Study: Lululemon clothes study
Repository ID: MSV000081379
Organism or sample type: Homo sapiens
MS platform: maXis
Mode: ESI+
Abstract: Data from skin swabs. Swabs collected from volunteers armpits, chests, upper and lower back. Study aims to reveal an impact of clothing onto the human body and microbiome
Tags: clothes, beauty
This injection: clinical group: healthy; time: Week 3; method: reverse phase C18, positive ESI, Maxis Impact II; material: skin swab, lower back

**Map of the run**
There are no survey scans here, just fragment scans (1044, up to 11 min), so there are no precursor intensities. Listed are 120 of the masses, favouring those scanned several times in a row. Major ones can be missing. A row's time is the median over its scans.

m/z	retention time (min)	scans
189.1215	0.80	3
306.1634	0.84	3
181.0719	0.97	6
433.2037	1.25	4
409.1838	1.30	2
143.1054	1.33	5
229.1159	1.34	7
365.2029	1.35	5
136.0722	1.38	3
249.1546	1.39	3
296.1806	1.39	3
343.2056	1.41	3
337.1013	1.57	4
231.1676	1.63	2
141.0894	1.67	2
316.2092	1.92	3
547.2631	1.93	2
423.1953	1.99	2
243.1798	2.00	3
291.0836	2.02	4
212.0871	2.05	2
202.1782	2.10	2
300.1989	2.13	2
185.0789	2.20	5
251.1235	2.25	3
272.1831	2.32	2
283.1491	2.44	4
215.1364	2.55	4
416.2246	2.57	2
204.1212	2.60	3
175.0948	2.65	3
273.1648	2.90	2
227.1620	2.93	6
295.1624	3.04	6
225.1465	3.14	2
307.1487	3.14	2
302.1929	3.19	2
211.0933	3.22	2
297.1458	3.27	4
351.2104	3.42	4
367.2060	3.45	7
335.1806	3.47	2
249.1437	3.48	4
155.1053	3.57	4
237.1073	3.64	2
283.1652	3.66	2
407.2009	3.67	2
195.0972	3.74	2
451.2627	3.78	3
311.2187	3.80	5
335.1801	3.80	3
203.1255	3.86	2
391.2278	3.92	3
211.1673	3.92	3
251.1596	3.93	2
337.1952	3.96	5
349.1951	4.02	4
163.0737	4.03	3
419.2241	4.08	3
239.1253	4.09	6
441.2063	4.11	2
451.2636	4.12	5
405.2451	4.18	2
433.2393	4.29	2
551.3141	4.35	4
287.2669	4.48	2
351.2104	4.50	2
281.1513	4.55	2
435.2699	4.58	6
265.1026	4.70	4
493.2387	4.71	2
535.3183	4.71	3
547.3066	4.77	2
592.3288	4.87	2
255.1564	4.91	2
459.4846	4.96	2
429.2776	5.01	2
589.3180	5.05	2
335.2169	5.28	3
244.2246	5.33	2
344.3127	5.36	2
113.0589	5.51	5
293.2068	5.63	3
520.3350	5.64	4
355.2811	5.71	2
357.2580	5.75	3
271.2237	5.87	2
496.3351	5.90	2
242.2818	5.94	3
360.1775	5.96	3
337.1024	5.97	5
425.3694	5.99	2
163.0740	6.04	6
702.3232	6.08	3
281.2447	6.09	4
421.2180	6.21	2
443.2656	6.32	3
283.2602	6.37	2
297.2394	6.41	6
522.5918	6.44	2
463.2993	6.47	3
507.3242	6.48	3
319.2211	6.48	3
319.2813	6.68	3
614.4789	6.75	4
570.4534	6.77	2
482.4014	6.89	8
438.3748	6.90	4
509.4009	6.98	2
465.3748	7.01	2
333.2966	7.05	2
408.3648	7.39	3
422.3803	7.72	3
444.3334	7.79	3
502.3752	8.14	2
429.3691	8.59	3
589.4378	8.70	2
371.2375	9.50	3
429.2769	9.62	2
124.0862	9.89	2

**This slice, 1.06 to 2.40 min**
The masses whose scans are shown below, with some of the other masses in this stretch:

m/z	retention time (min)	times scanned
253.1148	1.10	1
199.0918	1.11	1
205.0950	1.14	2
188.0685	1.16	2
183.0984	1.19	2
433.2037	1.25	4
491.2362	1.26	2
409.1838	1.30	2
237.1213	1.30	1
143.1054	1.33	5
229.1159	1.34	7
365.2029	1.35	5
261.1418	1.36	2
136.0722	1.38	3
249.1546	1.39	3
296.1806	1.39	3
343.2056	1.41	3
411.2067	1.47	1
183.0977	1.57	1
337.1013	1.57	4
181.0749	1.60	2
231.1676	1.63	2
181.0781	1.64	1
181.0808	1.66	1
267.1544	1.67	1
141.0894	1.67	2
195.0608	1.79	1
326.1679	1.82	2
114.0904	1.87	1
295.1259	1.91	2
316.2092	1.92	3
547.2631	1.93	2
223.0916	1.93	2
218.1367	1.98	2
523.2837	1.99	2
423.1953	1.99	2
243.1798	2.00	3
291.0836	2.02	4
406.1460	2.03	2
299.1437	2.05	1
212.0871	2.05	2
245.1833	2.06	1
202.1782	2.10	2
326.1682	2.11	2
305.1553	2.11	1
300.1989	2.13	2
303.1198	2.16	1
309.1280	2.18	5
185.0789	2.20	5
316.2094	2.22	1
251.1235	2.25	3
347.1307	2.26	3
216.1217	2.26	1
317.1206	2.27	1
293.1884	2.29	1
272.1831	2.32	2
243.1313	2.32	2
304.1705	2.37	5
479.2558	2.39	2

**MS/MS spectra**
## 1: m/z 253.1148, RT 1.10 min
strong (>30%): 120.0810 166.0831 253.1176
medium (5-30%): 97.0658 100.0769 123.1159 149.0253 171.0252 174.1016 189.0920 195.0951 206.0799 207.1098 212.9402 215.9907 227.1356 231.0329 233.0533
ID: Losses from the precursor: CH2O2 to 207.1098. Formula: undetermined. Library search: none.

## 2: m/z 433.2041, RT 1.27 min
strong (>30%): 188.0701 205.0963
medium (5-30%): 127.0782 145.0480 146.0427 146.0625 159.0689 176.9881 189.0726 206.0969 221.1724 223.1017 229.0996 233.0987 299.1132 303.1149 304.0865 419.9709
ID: Likely formula C21H28N4O6 ([M+H]+, ion C21H29N4O6+). This scan alone may not settle the call.
Peaks:
m/z 188.0701 C11H10NO2+
m/z 205.0963 C11H13N2O2+
m/z 223.1017 C6H15N4O5+
m/z 233.0987 C17H13O+
m/z 299.1132 C15H15N4O3+
m/z 303.1149 C19H15N2O2+

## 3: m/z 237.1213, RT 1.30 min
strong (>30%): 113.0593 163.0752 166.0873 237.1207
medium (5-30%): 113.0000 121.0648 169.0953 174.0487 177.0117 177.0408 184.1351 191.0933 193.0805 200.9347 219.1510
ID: Likely formula C12H16N2O3 ([M+H]+, ion C12H17N2O3+). This scan alone may not settle the call.
Candidates for C12H16N2O3 [M+H]+, with the chance of each:
Ala-phe, CC(N)C(=O)NC(Cc1ccccc1)C(=O)O 0.22
something else 0.78
Peaks:
m/z 113.0000 C3HN2O3+
m/z 113.0593 C6H9O2+
m/z 121.0648 C8H9O+
m/z 163.0752 C10H11O2+
m/z 166.0873 C9H12NO2+
m/z 169.0953 C8H13N2O2+
m/z 237.1207 C12H17N2O3+ precursor

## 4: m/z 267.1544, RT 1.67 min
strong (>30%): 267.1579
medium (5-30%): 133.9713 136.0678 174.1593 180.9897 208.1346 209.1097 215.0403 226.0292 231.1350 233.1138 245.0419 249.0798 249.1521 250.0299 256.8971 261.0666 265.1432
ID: Losses from the precursor: 2 H2O to 231.1350. By mass alone: 174.1593 C8H20N3O+. Formula: undetermined. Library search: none.

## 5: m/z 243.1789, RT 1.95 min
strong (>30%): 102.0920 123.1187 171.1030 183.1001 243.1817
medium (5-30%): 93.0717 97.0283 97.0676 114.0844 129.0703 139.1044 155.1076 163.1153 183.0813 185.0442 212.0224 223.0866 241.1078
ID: By mass alone: 123.1187 C9H15+, 93.0717 C7H9+. Formula: undetermined. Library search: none.

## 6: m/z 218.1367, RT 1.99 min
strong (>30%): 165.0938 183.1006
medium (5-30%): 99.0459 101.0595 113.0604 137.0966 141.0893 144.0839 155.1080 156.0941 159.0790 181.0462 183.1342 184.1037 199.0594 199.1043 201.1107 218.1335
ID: Best ion formula, uncertain: C10H20NO4+.

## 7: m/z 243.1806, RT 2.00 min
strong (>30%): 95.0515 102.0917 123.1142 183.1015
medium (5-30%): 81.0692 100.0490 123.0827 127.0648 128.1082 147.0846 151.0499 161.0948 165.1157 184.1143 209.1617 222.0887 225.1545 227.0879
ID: By mass alone: 100.0490 C3H6N3O+. Formula: undetermined. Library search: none.

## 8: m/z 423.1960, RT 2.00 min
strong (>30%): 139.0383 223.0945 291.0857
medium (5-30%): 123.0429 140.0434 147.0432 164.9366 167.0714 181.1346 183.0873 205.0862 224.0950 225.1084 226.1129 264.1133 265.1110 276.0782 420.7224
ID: Best ion formula, uncertain: C20H32NaO8+. This scan alone may not settle the call.
Peaks:
m/z 167.0714 C9H11O3+
m/z 183.0873 C6H15O6+
m/z 205.0862 C12H13O3+
m/z 225.1084 C10H18NaO4+
m/z 291.0857 C13H16NaO6+

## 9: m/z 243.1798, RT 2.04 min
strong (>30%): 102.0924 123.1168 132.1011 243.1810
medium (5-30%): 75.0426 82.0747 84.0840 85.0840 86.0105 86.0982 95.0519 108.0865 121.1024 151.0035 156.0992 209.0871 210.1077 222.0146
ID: By mass alone: 86.0982 C5H12N+. Formula: undetermined. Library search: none.

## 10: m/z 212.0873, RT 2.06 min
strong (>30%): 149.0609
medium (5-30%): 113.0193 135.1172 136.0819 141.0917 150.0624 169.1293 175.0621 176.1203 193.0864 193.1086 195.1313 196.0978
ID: Best ion formula, uncertain: C8H15NNaO4+. Another ion of the same compound would help confirm this. Some main peaks are unassigned, so the spectrum may be mixed.

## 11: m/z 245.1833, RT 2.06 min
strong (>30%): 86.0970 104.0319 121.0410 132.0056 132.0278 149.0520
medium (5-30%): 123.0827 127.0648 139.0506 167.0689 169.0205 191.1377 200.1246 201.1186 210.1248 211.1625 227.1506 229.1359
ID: Best ion formula, uncertain: C12H25N2O3+. This scan alone may not settle the call. Some main peaks are unassigned, so the spectrum may be mixed.

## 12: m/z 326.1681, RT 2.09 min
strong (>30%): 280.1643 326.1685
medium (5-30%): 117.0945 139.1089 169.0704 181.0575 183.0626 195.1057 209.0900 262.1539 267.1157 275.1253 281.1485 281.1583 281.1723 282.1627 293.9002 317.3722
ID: Likely formula C15H23N3O5 ([M+H]+, ion C15H24N3O5+). Likely class: Carboxylic acids and derivatives. This scan alone may not settle the call.
Candidates for C15H23N3O5 [M+H]+, with the chance of each:
O=C(O)CCCCCCCC(=O)NC(Cc1cnc[nH]1)C(=O)O (in silico) 0.14
something else 0.86
Peaks:
m/z 209.0900 C10H13N2O3+
m/z 262.1539 C14H20N3O2+
m/z 280.1643 C14H22N3O3+
m/z 281.1485 C14H21N2O4+
m/z 326.1685 C15H24N3O5+ precursor

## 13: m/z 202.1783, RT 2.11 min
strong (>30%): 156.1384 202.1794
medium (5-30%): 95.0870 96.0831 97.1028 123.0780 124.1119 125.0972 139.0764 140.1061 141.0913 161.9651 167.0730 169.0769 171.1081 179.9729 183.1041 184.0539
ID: Best ion formula, uncertain: C11H24NO2+. This scan alone may not settle the call.

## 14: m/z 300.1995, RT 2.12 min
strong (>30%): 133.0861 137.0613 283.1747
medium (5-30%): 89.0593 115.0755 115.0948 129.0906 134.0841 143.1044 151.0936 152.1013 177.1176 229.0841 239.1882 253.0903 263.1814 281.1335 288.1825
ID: Likely Hexaethylene glycol, OCCOCCOCCOCCOCCOCCO (C12H26O7, [M+NH4]+). This scan alone may not settle the call.
Candidates for C12H26O7 [M+NH4]+, with the chance of each:
Hexaethylene glycol, OCCOCCOCCOCCOCCOCCO 0.78
something else 0.22
Peaks:
m/z 89.0593 C4H9O2+ (*CCOCCO)
m/z 115.0755 C6H11O2+
m/z 129.0906 C7H13O2+
m/z 133.0861 C6H13O3+ (*CCOCCOCCO)
m/z 137.0613 C8H9O2+
m/z 283.1747 C12H27O7+

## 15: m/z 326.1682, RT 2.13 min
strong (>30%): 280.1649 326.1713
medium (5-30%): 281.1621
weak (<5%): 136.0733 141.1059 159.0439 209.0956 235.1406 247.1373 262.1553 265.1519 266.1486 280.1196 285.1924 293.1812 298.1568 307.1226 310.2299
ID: Likely formula C15H23N3O5 ([M+H]+, ion C15H24N3O5+). Likely class: Carboxylic acids and derivatives. This scan alone may not settle the call.
Candidates for C15H23N3O5 [M+H]+, with the chance of each:
O=C(O)CCCCCCCC(=O)NC(Cc1cnc[nH]1)C(=O)O (in silico) 0.14
something else 0.86
Peaks:
m/z 159.0439 C10H7O2+
m/z 262.1553 C14H20N3O2+
m/z 265.1519 C14H21N2O3+
m/z 266.1486 C13H20N3O3+
m/z 280.1196 C14H18NO5+
m/z 280.1649 C14H22N3O3+
m/z 326.1713 C15H24N3O5+ precursor

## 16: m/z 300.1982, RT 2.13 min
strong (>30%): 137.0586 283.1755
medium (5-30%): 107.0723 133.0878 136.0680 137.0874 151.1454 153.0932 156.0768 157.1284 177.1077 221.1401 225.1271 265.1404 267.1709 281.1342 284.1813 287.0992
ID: Best ion formula, uncertain: C12H30NO7+. This scan alone may not settle the call.

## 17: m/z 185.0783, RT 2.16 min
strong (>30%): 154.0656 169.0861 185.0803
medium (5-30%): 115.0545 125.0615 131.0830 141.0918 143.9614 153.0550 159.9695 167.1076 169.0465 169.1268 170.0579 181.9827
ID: Ion formula C9H13O4+; adduct and structure open. This scan alone may not settle the call.

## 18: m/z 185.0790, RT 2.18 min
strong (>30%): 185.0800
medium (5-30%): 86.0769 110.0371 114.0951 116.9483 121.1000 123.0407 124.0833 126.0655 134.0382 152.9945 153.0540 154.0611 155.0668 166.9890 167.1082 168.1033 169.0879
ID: Ion formula C9H13O4+; adduct and structure open. This scan alone may not settle the call.

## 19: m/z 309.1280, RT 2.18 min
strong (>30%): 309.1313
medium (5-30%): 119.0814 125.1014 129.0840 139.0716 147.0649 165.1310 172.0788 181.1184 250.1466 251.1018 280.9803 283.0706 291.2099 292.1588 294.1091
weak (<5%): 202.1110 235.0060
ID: Formula: undetermined. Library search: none.

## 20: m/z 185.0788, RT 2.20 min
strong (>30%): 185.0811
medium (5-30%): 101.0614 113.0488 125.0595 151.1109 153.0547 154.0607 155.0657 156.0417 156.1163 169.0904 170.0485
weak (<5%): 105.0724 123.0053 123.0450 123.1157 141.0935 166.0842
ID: Likely formula C9H12O4 ([M+H]+, ion C9H13O4+). This scan alone may not settle the call.
Candidates for C9H12O4 [M+H]+, with the chance of each:
3,4,5-Trimethoxyphenol, COc1cc(O)cc(OC)c1OC 0.29
2,4,5-trimethoxyphenol, COc1cc(OC)c(OC)cc1O 0.10
2,3,5-trimethoxyphenol, COc1cc(O)c(OC)c(OC)c1 0.04
something else 0.57
Peaks:
m/z 101.0614 C5H9O2+
m/z 123.0450 C7H7O2+
m/z 125.0595 C7H9O2+
m/z 153.0547 C8H9O3+
m/z 185.0811 C9H13O4+ precursor

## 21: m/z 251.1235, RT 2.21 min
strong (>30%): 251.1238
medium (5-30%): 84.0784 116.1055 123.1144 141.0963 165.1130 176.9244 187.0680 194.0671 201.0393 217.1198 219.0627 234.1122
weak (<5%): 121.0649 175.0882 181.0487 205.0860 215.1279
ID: Best ion formula, uncertain: C12H20NaO4+. This scan alone may not settle the call.

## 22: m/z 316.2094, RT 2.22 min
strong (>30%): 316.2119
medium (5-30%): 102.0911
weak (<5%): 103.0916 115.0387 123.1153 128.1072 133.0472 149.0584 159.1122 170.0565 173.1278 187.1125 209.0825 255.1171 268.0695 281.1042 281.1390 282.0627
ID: Likely formula C16H29NO5 ([M+H]+, ion C16H30NO5+). This scan alone may not settle the call.
Candidates for C16H29NO5 [M+H]+, with the chance of each:
COC(=O)CCC(=O)OCCN1C(C)(C)CC(O)CC1(C)C 0.09
CC1(C)CC(OC(=O)CCCC(=O)O)CC(C)(C)N1CCO (in silico) 0.03
something else 0.88
Peaks:
m/z 102.0911 C5H12NO+
m/z 123.1153 C9H15+
m/z 128.1072 C7H14NO+
m/z 149.0584 C9H9O2+
m/z 316.2119 C16H30NO5+ precursor

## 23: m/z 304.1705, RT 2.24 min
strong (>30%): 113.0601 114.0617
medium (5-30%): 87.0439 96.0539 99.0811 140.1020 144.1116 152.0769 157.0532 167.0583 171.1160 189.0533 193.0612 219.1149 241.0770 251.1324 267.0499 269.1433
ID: By mass alone: 144.1116 C6H14N3O+, 87.0439 C4H7O2+. Formula: undetermined. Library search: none.

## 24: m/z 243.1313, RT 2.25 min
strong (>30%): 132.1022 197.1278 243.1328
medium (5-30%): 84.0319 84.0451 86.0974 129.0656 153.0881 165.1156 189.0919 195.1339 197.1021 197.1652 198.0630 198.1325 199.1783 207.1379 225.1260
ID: Likely formula C11H18N2O4 ([M+H]+, ion C11H19N2O4+). Likely class: Carboxylic acids and derivatives.
Candidates for C11H18N2O4 [M+H]+, with the chance of each:
Pyroglutamylleucine, CC(C)CC(NC(=O)C1CCC(=O)N1)C(=O)O 0.38
PyroglutamylIsoleucine, CCC(C)C(NC(=O)C1CCC(=O)N1)C(=O)O 0.13
2-[(5-oxopyrrolidine-2-carbonyl)amino]hexanoic acid, CCCCC(NC(=O)C1CCC(=O)N1)C(=O)O 0.05
something else 0.44
Peaks:
m/z 84.0451 C4H6NO+
m/z 86.0974 C5H12N+
m/z 129.0656 C5H9N2O2+
m/z 132.1022 C6H14NO2+
m/z 153.0881 C4H13N2O4+
m/z 197.1278 C10H17N2O2+
m/z 225.1260 C11H17N2O3+
m/z 243.1328 C11H19N2O4+ precursor

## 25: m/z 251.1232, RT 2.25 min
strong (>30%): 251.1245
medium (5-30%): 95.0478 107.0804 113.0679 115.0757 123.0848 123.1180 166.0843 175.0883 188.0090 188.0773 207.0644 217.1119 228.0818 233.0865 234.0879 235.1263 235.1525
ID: Best ion formula, uncertain: C12H20NaO4+. This scan alone may not settle the call.

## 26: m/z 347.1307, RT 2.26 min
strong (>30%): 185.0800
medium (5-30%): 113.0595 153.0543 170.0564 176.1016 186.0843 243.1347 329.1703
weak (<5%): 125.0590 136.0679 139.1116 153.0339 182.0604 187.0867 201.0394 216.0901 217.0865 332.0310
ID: Likely formula C15H22O9 ([M+H]+, ion C15H23O9+).
Peaks:
m/z 113.0595 C6H9O2+
m/z 125.0590 C7H9O2+
m/z 139.1116 C9H15O+
m/z 153.0543 C8H9O3+
m/z 185.0800 C9H13O4+
m/z 201.0394 C8H9O6+
m/z 217.0865 C13H13O3+

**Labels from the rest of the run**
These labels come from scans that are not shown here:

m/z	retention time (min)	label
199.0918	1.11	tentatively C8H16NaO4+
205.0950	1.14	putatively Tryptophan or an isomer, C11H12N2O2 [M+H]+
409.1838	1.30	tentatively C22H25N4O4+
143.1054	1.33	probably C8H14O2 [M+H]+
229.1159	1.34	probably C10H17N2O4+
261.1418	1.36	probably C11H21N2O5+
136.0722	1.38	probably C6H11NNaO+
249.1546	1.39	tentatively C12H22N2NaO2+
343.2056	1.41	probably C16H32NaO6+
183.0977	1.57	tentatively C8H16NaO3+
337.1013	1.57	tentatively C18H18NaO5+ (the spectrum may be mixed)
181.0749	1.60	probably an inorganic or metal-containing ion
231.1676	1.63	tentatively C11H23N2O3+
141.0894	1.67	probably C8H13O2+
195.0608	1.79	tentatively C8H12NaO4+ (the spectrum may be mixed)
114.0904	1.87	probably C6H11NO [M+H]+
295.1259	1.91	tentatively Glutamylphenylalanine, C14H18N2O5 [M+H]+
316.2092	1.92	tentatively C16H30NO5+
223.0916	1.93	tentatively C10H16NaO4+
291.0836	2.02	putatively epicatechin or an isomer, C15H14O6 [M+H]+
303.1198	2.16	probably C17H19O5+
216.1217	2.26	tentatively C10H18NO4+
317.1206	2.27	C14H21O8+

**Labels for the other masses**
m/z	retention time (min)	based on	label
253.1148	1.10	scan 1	unknown
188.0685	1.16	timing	probably [M+H-NH3]+ of the molecule that gives 205.0950 (putatively Tryptophan or an isomer)
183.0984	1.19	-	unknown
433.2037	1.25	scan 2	probably C21H28N4O6 [M+H]+
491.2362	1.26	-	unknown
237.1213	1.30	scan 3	probably C12H16N2O3 [M+H]+
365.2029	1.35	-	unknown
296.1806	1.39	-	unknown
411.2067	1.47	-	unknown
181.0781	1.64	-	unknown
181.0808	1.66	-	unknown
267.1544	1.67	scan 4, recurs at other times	unknown (perhaps background, or a peak's tail)
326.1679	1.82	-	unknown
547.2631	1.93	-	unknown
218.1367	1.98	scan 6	tentatively C10H20NO4+
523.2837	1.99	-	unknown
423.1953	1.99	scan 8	tentatively C20H32NaO8+
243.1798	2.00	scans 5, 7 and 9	unknown
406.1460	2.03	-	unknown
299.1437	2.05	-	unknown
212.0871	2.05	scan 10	tentatively C8H15NNaO4+ (the spectrum may be mixed)
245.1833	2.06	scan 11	tentatively C12H25N2O3+ (the spectrum may be mixed)
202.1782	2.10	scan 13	tentatively C11H24NO2+
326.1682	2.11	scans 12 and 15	probably C15H23N3O5 [M+H]+
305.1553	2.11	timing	probably [M+Na]+ of the molecule that gives 300.1989 (likely Hexaethylene glycol), usually a lab contaminant
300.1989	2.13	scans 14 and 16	likely Hexaethylene glycol, C12H26O7 [M+NH4]+, usually a lab contaminant
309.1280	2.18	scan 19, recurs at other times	unknown (perhaps background, or a peak's tail)
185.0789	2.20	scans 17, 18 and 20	probably C9H12O4 [M+H]+
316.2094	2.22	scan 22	probably C16H29NO5 [M+H]+
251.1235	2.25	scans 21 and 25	tentatively C12H20NaO4+
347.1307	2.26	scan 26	probably C15H22O9 [M+H]+
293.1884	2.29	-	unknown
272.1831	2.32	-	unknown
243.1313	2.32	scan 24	probably C11H18N2O4 [M+H]+
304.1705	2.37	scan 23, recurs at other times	unknown (perhaps background, or a peak's tail)
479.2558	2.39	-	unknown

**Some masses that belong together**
- At 1.14 min, 2 masses probably come from one molecule, putatively Tryptophan or an isomer (C11H12N2O2): 205.0950 [M+H]+ and 188.0685 [M+H-NH3]+.
- At 2.13 min, 2 masses probably come from one molecule, likely Hexaethylene glycol (C12H26O7), usually a lab contaminant: 300.1989 [M+NH4]+ and 305.1553 [M+Na]+.